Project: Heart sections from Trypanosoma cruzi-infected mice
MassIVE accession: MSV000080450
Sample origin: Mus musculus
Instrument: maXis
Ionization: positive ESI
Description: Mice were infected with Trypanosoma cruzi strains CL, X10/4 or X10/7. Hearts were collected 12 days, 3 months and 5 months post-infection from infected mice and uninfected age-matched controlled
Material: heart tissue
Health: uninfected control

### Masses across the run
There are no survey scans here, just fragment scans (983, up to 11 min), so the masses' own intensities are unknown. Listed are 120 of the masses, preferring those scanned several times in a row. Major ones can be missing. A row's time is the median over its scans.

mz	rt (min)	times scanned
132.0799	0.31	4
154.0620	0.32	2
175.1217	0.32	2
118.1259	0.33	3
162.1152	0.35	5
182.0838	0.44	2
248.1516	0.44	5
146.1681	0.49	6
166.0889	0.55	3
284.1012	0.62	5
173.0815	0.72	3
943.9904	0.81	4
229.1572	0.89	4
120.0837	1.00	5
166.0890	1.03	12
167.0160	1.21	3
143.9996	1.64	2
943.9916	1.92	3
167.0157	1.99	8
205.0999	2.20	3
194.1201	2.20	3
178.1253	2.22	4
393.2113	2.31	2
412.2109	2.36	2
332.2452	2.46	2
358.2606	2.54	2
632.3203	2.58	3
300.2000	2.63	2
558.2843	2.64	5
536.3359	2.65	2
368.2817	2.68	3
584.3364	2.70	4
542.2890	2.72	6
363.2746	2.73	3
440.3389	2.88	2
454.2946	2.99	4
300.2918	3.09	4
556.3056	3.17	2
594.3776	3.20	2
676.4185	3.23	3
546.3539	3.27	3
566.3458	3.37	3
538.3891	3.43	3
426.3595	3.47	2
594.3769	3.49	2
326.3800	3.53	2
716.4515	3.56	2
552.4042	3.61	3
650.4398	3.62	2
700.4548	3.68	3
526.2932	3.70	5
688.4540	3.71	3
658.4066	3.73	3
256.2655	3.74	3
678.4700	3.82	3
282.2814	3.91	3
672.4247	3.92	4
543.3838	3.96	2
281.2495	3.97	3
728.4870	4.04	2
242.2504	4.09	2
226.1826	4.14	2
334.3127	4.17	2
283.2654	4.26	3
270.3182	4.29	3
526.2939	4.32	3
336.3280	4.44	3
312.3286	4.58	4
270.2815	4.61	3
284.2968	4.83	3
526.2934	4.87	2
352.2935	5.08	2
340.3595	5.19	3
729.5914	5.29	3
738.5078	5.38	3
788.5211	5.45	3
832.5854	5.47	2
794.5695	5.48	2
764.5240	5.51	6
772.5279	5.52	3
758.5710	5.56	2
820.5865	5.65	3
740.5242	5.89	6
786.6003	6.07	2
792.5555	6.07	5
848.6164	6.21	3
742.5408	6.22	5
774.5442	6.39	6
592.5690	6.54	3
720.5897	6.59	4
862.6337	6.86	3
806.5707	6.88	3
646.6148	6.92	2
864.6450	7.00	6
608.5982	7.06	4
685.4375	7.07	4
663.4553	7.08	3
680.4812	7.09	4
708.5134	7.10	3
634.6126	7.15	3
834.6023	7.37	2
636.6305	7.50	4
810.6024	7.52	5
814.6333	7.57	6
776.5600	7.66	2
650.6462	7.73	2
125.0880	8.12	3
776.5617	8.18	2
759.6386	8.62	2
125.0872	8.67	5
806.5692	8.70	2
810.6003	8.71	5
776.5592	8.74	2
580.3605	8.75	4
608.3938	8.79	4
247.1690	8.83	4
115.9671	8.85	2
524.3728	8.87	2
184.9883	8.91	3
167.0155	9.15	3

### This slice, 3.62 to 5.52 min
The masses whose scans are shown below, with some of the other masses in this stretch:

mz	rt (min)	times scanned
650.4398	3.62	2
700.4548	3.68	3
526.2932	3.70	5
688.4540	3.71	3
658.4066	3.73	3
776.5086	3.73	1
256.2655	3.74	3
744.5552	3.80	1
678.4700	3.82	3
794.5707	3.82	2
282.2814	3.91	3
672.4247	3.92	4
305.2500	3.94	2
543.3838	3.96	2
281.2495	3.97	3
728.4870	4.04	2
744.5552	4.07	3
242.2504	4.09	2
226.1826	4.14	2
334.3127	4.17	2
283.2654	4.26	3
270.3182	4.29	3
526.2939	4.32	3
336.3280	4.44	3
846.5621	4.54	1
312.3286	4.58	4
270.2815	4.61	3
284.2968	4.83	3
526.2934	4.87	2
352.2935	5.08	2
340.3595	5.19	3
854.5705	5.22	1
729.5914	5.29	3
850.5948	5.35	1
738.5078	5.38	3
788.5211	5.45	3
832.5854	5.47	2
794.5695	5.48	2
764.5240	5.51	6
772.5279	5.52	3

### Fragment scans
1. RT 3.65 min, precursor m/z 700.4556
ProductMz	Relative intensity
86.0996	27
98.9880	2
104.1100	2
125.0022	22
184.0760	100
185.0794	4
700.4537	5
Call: Ion formula C35H68NNaO9P+; adduct and structure open. Another ion of the same compound would help confirm this.

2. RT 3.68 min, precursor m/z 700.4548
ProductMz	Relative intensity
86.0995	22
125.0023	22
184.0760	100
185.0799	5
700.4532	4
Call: Ion formula C35H68NNaO9P+; adduct and structure open. Class: Glycerophospholipids. Another ion of the same compound would help confirm this.

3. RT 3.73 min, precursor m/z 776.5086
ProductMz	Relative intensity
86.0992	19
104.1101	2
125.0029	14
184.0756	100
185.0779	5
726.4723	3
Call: Best ion formula, uncertain: C40H75NO11P+. Class: Glycerophospholipids.
Candidates for C40H74NO11P [M+H]+, with the chance of each: CCCCCCCCCCCCCC(=O)OCC(COP(=O)([O-])OCC[N+](C)(C)C)OC(=O)CC=CCC1C(O)CC(O)C1C=CC(O)CCCCC, p=0.07 | CCCCCCCCCCCCCC(=O)OC(COC(=O)CC=CCC1C(O)CC(O)C1C=CC(O)CCCCC)COP(=O)([O-])OCC[N+](C)(C)C, p=0.05 | none of these, p=0.88

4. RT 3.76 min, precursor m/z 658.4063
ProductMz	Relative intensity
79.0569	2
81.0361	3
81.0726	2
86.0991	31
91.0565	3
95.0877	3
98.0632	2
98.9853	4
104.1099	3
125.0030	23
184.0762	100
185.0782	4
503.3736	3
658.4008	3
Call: Best ion formula, uncertain: C32H62NNaO9P+. Another ion of the same compound would help confirm this.

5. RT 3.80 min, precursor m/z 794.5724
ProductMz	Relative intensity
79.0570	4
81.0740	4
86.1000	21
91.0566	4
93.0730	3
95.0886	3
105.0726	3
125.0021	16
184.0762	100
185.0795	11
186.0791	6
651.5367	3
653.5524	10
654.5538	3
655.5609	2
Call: Ion formula C45H81NO8P+; adduct and structure open. Class: Glycerophospholipids.

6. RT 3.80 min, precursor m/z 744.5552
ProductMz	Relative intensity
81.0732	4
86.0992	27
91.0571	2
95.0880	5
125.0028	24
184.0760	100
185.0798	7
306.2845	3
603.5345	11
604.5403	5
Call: Ion formula C41H79NO8P+; adduct and structure open.

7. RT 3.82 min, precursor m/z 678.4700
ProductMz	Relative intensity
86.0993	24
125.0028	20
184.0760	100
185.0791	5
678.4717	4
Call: Ion formula C35H69NO9P+; adduct and structure open.

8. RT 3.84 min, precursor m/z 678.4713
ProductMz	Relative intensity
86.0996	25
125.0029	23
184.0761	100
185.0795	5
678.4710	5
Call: Ion formula C35H69NO9P+; adduct and structure open. Class: Glycerophospholipids.

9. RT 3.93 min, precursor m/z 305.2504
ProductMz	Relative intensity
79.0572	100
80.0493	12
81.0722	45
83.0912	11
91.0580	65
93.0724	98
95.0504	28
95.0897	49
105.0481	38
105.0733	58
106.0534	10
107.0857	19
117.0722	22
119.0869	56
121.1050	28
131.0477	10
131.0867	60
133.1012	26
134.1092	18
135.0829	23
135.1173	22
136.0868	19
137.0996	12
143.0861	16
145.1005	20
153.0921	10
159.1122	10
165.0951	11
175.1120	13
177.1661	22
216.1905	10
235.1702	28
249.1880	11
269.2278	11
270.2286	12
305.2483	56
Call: Best ion formula, uncertain: C20H33O2+. Some main peaks are unassigned, so the spectrum may be mixed.

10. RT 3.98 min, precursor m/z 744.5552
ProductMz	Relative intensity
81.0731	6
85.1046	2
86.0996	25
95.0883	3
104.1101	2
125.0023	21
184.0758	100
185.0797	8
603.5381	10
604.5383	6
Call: Ion formula C41H79NO8P+; adduct and structure open. Class: Glycerophospholipids.

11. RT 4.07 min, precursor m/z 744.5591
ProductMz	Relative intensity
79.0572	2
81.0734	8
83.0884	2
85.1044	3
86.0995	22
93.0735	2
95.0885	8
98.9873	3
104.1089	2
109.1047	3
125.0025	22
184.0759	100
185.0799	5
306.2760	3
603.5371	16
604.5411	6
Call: Ion formula C41H79NO8P+; adduct and structure open.

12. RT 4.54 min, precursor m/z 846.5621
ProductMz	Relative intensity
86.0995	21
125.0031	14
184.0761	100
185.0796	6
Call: A weak lead: PC 40:7;O2, C48H82NO10P, [M+H-H2O]+.

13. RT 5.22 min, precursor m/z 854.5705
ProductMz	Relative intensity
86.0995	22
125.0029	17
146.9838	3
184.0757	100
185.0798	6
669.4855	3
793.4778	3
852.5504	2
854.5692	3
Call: Likely the lipid PC 42:10 (C50H80NO8P, [M+H]+). This scan alone may not settle the call.

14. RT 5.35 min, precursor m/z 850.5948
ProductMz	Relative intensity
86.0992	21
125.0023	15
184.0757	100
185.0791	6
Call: Ion C48H85NO9P+, likely [M+H]+ of C48H84NO9P; structure open.

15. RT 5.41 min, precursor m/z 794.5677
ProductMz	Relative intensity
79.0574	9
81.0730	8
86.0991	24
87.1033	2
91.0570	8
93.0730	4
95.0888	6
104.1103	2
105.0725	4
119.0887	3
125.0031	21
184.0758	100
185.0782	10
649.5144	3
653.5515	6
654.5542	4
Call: Ion formula C45H81NO8P+; adduct and structure open. This scan alone may not settle the call.

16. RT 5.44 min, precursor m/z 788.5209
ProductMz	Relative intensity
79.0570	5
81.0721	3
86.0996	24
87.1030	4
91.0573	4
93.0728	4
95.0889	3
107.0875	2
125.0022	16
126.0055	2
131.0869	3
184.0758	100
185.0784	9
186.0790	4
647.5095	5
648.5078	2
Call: Best ion formula, uncertain: C45H75NO8P+. This scan alone may not settle the call.

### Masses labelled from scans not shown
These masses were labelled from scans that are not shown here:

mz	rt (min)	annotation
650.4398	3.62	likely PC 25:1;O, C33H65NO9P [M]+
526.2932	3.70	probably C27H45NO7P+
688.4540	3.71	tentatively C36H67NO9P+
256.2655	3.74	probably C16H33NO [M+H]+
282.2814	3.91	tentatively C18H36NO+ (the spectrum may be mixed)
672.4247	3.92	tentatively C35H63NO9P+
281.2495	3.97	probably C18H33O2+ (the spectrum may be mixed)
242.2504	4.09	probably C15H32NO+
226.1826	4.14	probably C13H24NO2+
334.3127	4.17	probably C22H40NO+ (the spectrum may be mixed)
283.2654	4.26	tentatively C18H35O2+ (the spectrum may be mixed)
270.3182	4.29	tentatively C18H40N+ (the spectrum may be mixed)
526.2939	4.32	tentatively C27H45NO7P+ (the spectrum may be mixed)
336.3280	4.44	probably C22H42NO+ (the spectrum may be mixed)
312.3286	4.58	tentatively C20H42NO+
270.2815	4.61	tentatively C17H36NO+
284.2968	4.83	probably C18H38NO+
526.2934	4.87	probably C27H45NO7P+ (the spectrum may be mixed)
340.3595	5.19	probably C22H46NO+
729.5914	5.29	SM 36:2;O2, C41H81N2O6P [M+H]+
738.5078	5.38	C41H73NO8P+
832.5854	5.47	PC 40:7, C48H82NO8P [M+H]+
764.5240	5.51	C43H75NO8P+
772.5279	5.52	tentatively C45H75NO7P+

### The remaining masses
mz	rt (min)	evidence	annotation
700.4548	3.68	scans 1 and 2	probably C35H68NNaO9P+
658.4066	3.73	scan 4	tentatively C32H62NNaO9P+
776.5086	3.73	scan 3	tentatively C40H75NO11P+
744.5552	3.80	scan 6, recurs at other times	C41H79NO8P+ (perhaps background, or a peak's tail)
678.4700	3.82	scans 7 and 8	C35H69NO9P+
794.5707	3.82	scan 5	C45H81NO8P+
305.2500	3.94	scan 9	tentatively C20H33O2+ (the spectrum may be mixed)
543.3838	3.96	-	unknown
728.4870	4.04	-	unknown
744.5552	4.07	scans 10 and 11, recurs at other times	C41H79NO8P+ (perhaps background, or a peak's tail)
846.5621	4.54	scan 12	tentatively PC 40:7;O2, C48H82NO10P [M+H-H2O]+
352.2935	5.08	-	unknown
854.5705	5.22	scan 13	likely PC 42:10, C50H80NO8P [M+H]+
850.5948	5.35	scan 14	probably C48H84NO9P [M+H]+
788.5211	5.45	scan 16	tentatively C45H75NO8P+
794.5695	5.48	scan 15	probably C45H81NO8P+